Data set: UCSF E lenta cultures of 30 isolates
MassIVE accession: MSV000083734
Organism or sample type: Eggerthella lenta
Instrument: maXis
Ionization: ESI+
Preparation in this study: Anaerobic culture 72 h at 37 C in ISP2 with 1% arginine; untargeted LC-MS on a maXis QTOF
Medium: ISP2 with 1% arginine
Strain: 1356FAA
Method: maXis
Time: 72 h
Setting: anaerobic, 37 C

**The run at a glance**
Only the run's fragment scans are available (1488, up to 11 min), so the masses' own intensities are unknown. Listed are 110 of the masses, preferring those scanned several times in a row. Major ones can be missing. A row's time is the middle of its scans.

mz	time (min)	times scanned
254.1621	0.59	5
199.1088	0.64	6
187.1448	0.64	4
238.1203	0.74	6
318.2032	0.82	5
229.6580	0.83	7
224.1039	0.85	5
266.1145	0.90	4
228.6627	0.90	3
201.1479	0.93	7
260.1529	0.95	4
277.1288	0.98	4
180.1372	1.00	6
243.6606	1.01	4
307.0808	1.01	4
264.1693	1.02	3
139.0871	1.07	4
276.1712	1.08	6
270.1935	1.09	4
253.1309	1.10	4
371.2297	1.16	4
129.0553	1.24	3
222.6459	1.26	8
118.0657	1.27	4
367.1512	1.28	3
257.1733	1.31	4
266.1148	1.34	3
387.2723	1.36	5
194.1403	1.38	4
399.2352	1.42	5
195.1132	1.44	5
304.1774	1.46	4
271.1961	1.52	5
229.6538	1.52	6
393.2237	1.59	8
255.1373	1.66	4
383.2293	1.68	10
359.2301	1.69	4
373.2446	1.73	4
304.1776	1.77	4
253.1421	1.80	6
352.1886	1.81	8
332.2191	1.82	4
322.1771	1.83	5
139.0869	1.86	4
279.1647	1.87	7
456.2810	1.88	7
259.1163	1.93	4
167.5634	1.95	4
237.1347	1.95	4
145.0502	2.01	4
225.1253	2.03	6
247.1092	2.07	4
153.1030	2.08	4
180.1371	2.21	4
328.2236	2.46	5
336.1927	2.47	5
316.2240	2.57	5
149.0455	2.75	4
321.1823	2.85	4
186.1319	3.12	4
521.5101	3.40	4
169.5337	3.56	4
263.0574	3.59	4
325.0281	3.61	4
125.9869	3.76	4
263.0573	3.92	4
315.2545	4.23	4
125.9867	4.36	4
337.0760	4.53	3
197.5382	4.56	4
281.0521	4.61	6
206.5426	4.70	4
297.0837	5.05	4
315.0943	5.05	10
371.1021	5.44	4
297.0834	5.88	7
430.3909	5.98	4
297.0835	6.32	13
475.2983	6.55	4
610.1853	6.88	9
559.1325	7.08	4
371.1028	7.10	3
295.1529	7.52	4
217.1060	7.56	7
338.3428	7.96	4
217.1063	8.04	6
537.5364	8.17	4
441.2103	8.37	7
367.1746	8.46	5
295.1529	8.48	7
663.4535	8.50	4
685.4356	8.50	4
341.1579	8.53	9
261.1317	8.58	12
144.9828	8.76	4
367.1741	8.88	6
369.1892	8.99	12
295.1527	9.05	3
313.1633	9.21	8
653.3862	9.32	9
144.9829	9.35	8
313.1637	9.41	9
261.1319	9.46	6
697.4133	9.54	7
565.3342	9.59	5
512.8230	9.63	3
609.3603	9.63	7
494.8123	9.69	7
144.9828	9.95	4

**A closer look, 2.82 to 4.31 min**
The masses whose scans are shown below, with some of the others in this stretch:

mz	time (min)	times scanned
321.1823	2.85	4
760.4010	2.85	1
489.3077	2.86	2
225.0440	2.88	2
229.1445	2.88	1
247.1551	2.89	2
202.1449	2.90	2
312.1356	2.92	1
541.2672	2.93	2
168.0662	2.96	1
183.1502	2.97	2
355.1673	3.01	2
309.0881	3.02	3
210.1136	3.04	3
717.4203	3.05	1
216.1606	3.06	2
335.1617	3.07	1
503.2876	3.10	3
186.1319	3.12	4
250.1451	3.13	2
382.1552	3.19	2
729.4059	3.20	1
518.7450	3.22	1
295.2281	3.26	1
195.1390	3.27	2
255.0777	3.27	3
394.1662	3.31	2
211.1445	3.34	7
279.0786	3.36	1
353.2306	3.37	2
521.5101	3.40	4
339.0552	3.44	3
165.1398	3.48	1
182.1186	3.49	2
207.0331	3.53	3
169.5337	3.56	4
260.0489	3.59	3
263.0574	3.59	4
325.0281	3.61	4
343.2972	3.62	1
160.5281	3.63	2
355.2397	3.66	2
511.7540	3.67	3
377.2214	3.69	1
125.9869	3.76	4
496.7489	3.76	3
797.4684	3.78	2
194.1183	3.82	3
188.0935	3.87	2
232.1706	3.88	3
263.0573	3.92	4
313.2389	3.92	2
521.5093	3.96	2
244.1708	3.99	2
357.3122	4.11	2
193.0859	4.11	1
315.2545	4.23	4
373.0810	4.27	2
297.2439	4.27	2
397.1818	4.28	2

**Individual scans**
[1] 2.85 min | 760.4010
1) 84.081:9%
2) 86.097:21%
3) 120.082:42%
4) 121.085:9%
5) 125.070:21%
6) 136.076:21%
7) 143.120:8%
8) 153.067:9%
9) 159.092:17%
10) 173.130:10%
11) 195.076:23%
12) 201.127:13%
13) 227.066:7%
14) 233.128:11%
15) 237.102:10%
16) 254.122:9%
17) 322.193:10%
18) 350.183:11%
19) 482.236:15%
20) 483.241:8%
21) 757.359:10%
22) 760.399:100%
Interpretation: Low-mass fragments fit 159.092 C10H11N2+, 136.076 C8H10NO+, 120.082 C8H10N+, 86.097 C5H12N+, 84.081 C5H10N+. Commonly read as 159.092 (tryptophan immonium), 136.076 (tyrosine immonium), 120.082 (phenylalanine immonium), though other structures fit. No confident formula. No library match.

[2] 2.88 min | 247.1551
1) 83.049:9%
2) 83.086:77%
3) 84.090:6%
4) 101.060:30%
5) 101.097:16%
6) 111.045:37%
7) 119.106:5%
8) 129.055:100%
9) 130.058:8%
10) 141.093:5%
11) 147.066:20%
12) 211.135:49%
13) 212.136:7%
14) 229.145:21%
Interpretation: Likely formula C12H22O5 ([M+H]+, ion C12H23O5+). Confidence 0.97.
Ranked candidates for C12H22O5 [M+H]+: 6% 6-(6-hydroxyhexoxy)-6-oxohexanoic acid, O=C(O)CCCCC(=O)OCCCCCCO (in silico) | 6% 6-(3-hydroxyhexoxy)-6-oxohexanoic acid, CCCC(O)CCOC(=O)CCCCC(=O)O | 4% 6-(4-hydroxyhexoxy)-6-oxohexanoic acid, CCC(O)CCCOC(=O)CCCCC(=O)O | 4% 6-(2-hydroxyhexoxy)-6-oxohexanoic acid, CCCCC(O)COC(=O)CCCCC(=O)O | 80% none of these
Fragment ions: 83.049 = C5H7O+ | 83.086 = C6H11+ | 101.060 = C5H9O2+ | 101.097 = C6H13O+ | 111.045 = C6H7O2+ | 119.106 = C6H15O2+ | 129.055 = C6H9O3+ | 147.066 = C6H11O4+

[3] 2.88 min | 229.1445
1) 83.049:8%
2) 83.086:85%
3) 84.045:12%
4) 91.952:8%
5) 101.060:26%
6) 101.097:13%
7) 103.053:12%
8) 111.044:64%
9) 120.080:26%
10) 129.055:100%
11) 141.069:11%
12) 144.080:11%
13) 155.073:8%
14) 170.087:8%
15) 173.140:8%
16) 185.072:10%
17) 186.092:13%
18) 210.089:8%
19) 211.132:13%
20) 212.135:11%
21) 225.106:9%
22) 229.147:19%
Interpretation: Elutes with scan 2, and the two masses fit one molecule, C12H22O5, as [M+H]+ there and [M+H-H2O]+ here. From this scan alone: Precursor loses C6H10O4 to 83.086. Low-mass fragments fit 101.060 C5H9O2+, 83.086 C6H11+. No confident formula. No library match.

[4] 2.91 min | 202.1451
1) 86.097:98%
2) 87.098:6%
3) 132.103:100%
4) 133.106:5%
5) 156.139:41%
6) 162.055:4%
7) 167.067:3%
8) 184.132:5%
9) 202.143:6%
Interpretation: Likely formula C10H19NO3 ([M+H]+, ion C10H20NO3+). Confidence 0.95. Likely class: Carboxylic acids and derivatives.
Fragment ions: 86.097 = C5H12N+ | 132.103 = C6H14NO2+ (C4H6O lost) | 156.139 = C9H18NO+ (CH2O2 lost) | 184.132 = C10H18NO2+ (H2O lost) | 202.143 = C10H20NO3+ precursor

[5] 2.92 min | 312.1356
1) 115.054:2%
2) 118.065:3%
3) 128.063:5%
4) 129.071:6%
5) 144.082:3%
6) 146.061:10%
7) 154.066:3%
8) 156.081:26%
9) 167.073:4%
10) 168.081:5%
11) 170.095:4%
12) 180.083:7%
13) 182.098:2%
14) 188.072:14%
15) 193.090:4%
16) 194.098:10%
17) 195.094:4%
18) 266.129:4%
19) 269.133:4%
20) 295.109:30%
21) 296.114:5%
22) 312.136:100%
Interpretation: Composition C17H18N3O3+; not identified further. Confidence 0.99.
Fragment ions: 115.054 = C9H7+ | 118.065 = C8H8N+ | 144.082 = C10H10N+ | 146.061 = C9H8NO+ | 154.066 = C11H8N+ | 156.081 = C11H10N+ | 167.073 = C12H9N+• | 168.081 = C12H10N+ | 182.098 = C13H12N+ | 188.072 = C11H10NO2+ | 193.090 = C14H11N+• | 194.098 = C14H12N+ | 266.129 = C16H16N3O+ (CH2O2 lost) | 295.109 = C17H15N2O3+ (NH3 lost) | 312.136 = C17H18N3O3+ precursor

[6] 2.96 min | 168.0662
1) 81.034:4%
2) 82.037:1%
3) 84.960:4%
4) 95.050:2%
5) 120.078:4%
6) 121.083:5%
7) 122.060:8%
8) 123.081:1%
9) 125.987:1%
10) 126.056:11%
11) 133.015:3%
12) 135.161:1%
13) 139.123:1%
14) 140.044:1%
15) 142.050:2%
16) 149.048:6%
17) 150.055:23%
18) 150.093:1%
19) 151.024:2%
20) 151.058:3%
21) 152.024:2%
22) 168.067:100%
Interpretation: Likely formula C8H9NO3 ([M+H]+, ion C8H10NO3+). Confidence 0.94.
Fragment ions: 81.034 = C5H5O+ (C3H5NO2 lost) | 95.050 = C6H7O+ (C2H3NO2 lost) | 122.060 = C7H8NO+ (CH2O2 lost) | 142.050 = C6H8NO3+ (C2H2 lost) | 149.048 = C8H7NO2+• | 150.055 = C8H8NO2+ (H2O lost) | 168.067 = C8H10NO3+ precursor

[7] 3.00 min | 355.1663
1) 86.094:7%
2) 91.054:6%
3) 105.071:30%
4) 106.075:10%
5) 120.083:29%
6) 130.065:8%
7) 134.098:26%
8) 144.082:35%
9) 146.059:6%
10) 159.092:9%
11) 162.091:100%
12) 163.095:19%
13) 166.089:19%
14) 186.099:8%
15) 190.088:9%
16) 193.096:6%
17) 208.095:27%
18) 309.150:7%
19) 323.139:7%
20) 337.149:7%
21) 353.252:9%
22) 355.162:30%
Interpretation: Likely formula C20H22N2O4 ([M+H]+, ion C20H23N2O4+). Confidence 0.91.
Ranked candidates for C20H22N2O4 [M+H]+: 38% CC(=O)NC(Cc1ccccc1)C(=O)NC(Cc1ccccc1)C(=O)O | 7% CC(=NC(Cc1ccccc1)C(=O)O)NC(Cc1ccccc1)C(=O)O | 3% CC(NC(=O)Cc1ccccc1)C(=O)NC(Cc1ccccc1)C(=O)O (in silico) | 52% none of these
Fragment ions: 91.054 = C7H7+ | 105.071 = C8H9+ | 130.065 = C9H8N+ | 144.082 = C10H10N+ | 159.092 = C10H11N2+ | 162.091 = C10H12NO+ | 323.139 = C19H19N2O3+ (CH4O lost) | 355.162 = C20H23N2O4+ precursor

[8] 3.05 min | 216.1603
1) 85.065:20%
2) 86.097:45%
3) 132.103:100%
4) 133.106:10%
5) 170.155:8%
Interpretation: Likely formula C11H21NO3 ([M+H]+, ion C11H22NO3+). Confidence 0.98. Likely class: Carboxylic acids and derivatives.
Ranked candidates for C11H21NO3 [M+H]+: 5% 4-methyl-2-(3-methylbutanoylamino)pentanoic acid, CC(C)CC(=O)NC(CC(C)C)C(=O)O (in silico) | 5% 4-methyl-2-(2-methylbutanoylamino)pentanoic acid, CCC(C)C(=O)NC(CC(C)C)C(=O)O | 90% none of these
Fragment ions: 85.065 = C5H9O+ | 86.097 = C5H12N+ | 132.103 = C6H14NO2+ (C5H8O lost)

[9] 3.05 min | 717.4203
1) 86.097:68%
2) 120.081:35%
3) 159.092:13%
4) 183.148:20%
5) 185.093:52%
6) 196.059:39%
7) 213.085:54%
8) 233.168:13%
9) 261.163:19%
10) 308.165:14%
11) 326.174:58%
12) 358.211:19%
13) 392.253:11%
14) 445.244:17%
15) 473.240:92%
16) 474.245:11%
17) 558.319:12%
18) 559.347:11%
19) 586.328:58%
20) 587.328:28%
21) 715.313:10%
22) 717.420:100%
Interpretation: Likely formula C36H56N6O9 ([M+H]+, ion C36H57N6O9+). Confidence 0.76.
Fragment ions: 86.097 = C5H12N+ | 120.081 = C8H10N+ | 159.092 = C10H11N2+ | 185.093 = C8H13N2O3+ | 196.059 = C7H8N4O3+• | 261.163 = C20H21+ | 308.165 = C20H22NO2+ | 473.240 = C24H33N4O6+ | 717.420 = C36H57N6O9+ precursor

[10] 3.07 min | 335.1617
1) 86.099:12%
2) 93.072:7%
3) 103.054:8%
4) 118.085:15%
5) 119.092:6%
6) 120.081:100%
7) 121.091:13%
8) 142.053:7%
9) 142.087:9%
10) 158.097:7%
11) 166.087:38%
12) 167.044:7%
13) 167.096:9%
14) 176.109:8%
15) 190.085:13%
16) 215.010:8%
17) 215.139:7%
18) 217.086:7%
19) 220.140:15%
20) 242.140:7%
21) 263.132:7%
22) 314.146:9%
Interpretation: Tentative composition C17H23N2O5+. Confidence 0.58. Likely class: Carboxylic acids and derivatives.
Fragment ions: 103.054 = C8H7+ | 120.081 = C8H10N+ | 142.087 = C7H12NO2+ | 158.097 = C11H12N+ | 166.087 = C9H12NO2+ | 215.139 = C10H19N2O3+ | 217.086 = C13H13O3+ | 242.140 = C12H20NO4+ (C5H3NO lost)

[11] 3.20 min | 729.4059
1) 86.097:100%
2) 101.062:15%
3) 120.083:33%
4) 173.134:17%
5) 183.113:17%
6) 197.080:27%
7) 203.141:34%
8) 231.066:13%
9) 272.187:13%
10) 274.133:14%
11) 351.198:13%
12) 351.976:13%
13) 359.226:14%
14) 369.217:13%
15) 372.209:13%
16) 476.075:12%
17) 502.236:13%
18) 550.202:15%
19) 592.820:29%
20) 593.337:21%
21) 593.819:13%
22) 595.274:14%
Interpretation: Low-mass fragments fit 86.097 C5H12N+. Commonly read as 86.097 (leucine or isoleucine immonium), though other structures fit. No confident formula. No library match.

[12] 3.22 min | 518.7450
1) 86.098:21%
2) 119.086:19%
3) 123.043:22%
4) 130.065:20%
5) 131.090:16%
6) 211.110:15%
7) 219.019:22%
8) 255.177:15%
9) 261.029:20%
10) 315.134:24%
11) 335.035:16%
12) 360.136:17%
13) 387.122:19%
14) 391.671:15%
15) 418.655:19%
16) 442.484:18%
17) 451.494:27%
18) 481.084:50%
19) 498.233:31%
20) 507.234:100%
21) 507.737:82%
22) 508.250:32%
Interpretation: Low-mass fragments fit 130.065 C9H8N+, 119.086 C9H11+. Commonly read as 130.065 (indole methylene), though other structures fit. No confident formula. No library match.

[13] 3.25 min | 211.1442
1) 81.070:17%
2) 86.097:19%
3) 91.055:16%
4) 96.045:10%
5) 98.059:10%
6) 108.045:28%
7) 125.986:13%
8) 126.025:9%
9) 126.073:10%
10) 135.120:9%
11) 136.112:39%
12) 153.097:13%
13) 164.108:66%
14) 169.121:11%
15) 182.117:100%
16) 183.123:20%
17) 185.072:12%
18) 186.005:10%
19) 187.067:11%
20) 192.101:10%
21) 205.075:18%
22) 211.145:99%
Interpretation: Composition C11H19N2O2+; not identified further. Confidence 0.94.
Fragment ions: 81.070 = C6H9+ | 86.097 = C5H12N+ | 91.055 = C7H7+ | 96.045 = C5H6NO+ | 108.045 = C6H6NO+ | 136.112 = C9H14N+ (C2H5NO2 lost) | 164.108 = C10H14NO+ (CH5NO lost) | 182.117 = C10H16NO2+ (CH3N lost) | 211.145 = C11H19N2O2+ precursor

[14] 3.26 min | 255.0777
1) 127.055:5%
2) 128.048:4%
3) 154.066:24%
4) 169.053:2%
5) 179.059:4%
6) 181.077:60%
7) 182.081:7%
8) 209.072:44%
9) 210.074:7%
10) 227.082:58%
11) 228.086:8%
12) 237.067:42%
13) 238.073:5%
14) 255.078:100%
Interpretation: Composition C14H11N2O3+; not identified further. Confidence 1.00.
Fragment ions: 127.055 = C10H7+ | 154.066 = C11H8N+ | 181.077 = C12H9N2+ (C2H2O3 lost) | 209.072 = C13H9N2O+ (CH2O2 lost) | 227.082 = C13H11N2O2+ (CO lost) | 237.067 = C14H9N2O2+ (H2O lost) | 255.078 = C14H11N2O3+ precursor

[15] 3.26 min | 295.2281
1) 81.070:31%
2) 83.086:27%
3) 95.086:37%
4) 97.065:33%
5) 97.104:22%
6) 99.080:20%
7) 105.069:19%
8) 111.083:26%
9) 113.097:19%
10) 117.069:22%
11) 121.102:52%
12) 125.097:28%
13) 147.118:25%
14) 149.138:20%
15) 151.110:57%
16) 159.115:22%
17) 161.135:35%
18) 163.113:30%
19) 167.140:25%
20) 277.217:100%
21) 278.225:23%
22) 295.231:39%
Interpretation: Composition C18H31O3+; not identified further. Confidence 1.00.
Fragment ions: 81.070 = C6H9+ | 83.086 = C6H11+ | 95.086 = C7H11+ | 97.065 = C6H9O+ | 99.080 = C6H11O+ | 105.069 = C8H9+ | 113.097 = C7H13O+ | 117.069 = C9H9+ | 121.102 = C9H13+ | 125.097 = C8H13O+ | 147.118 = C11H15+ | 163.113 = C11H15O+ | 277.217 = C18H29O2+ (H2O lost) | 278.225 = C18H30O2+•

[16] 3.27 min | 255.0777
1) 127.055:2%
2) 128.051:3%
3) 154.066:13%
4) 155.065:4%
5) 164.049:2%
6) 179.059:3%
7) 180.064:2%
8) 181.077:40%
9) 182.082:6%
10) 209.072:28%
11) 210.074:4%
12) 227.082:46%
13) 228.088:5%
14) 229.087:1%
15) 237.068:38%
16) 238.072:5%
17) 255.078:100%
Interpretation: Composition C14H11N2O3+; not identified further. Confidence 1.00.
Fragment ions: 128.051 = C9H6N+ | 154.066 = C11H8N+ | 181.077 = C12H9N2+ (C2H2O3 lost) | 209.072 = C13H9N2O+ (CH2O2 lost) | 227.082 = C13H11N2O2+ (CO lost) | 237.068 = C14H9N2O2+ (H2O lost) | 255.078 = C14H11N2O3+ precursor

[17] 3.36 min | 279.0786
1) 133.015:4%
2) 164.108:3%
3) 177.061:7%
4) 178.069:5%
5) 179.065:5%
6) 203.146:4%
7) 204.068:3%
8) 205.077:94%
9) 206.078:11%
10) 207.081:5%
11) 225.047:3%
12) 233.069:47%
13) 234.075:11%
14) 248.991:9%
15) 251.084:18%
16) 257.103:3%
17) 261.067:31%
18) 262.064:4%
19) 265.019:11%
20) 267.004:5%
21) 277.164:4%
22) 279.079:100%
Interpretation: Precursor loses H2O to 261.067, CO to 251.084. No confident formula. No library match.

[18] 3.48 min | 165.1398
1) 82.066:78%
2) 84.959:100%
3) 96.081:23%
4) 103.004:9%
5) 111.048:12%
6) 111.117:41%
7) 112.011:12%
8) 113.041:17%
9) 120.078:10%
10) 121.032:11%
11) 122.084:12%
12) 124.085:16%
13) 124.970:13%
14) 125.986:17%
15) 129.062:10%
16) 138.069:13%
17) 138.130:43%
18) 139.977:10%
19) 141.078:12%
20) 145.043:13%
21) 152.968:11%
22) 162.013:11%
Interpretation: Tentative composition C10H17N2+. A better scan would help confirm this. Some main peaks are unassigned, so the spectrum may be mixed.

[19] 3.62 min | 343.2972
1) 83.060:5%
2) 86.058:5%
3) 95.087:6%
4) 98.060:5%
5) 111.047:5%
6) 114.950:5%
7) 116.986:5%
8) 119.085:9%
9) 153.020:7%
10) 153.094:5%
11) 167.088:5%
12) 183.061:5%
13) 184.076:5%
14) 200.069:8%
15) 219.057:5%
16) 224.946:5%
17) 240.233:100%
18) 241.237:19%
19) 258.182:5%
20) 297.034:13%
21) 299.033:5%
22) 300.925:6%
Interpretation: Composition C19H39N2O3+; not identified further. Confidence 0.95. Likely class: Carboxylic acids and derivatives.
Fragment ions: 83.060 = C4H7N2+ | 95.087 = C7H11+ | 98.060 = C5H8NO+ | 119.085 = C9H11+ | 240.233 = C15H30NO+

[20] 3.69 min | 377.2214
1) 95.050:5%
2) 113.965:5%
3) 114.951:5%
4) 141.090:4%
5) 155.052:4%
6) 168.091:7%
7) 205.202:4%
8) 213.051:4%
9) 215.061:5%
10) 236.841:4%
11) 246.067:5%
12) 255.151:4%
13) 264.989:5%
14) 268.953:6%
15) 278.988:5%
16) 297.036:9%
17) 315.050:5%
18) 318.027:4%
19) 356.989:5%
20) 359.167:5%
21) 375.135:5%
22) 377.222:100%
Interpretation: Tentative composition C22H30N2NaO2+. Another ion of the same compound would help confirm this.

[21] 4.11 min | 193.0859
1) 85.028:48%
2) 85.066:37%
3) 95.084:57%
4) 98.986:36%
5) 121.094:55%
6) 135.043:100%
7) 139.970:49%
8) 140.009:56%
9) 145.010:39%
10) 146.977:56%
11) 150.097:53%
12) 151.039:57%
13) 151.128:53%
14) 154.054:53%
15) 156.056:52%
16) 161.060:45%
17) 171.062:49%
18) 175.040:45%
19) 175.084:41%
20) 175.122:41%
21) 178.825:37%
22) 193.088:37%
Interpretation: Precursor loses CH4O to 161.060, C3H6 to 151.039. Low-mass fragments fit 85.066 C5H9O+. No confident formula. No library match.

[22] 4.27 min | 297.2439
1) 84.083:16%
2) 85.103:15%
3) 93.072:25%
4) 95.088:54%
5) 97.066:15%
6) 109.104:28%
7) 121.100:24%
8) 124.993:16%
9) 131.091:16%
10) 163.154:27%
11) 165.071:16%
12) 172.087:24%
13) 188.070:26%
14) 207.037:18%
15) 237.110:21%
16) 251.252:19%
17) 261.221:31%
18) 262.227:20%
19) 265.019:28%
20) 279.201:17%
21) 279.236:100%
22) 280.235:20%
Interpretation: Low-mass fragments fit 97.066 C6H9O+. No confident formula. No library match.

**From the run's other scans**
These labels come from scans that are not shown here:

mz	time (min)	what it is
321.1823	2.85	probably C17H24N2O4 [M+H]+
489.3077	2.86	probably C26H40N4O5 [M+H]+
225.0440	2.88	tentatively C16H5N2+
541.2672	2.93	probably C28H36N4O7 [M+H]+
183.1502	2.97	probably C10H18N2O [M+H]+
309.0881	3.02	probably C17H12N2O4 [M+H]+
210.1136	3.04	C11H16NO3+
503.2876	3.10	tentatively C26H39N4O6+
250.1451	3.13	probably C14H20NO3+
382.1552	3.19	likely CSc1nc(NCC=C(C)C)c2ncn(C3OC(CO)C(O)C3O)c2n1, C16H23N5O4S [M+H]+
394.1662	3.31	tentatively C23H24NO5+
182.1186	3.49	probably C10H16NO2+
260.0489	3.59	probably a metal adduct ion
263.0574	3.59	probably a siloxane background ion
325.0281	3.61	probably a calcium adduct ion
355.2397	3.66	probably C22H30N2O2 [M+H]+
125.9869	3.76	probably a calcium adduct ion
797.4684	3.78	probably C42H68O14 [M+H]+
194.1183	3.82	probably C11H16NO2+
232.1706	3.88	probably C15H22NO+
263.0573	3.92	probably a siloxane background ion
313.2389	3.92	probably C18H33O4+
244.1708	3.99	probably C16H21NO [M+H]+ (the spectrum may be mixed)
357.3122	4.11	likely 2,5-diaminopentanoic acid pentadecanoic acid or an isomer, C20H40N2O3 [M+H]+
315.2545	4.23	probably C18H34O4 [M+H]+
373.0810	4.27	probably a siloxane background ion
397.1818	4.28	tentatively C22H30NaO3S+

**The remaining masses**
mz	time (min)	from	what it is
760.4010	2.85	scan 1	unknown
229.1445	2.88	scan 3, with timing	probably [M+H-H2O]+ of the molecule that gives 247.1551 (C12H22O5)
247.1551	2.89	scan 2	probably C12H22O5 [M+H]+
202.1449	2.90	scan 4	probably C10H19NO3 [M+H]+
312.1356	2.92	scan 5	C17H18N3O3+
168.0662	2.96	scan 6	probably C8H9NO3 [M+H]+
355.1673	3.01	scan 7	probably C20H22N2O4 [M+H]+
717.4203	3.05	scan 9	probably C36H56N6O9 [M+H]+
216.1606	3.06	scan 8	probably C11H21NO3 [M+H]+
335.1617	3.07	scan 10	tentatively C17H23N2O5+
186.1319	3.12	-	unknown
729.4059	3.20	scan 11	unknown
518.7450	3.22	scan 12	unknown
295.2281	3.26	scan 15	C18H31O3+
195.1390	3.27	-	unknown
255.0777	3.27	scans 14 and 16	C14H11N2O3+
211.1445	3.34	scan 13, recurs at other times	C11H19N2O2+ (perhaps background, or a peak's tail)
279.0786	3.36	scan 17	unknown
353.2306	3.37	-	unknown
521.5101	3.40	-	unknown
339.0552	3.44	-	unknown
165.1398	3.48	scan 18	tentatively C10H17N2+ (the spectrum may be mixed)
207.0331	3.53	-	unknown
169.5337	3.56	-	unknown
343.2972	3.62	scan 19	C19H39N2O3+
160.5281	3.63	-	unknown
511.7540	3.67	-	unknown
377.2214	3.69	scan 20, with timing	probably [M+Na]+ of the molecule that gives 355.2397 (C22H30N2O2)
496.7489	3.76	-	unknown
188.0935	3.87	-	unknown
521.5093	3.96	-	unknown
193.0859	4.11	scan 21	unknown
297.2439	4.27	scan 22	unknown

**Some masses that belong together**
- At 2.89 min, 2 masses probably come from one molecule, C12H22O5: 247.1551 [M+H]+ and 229.1445 [M+H-H2O]+.
- At 3.66 min, 2 masses probably come from one molecule, C22H30N2O2: 355.2397 [M+H]+ and 377.2214 [M+Na]+.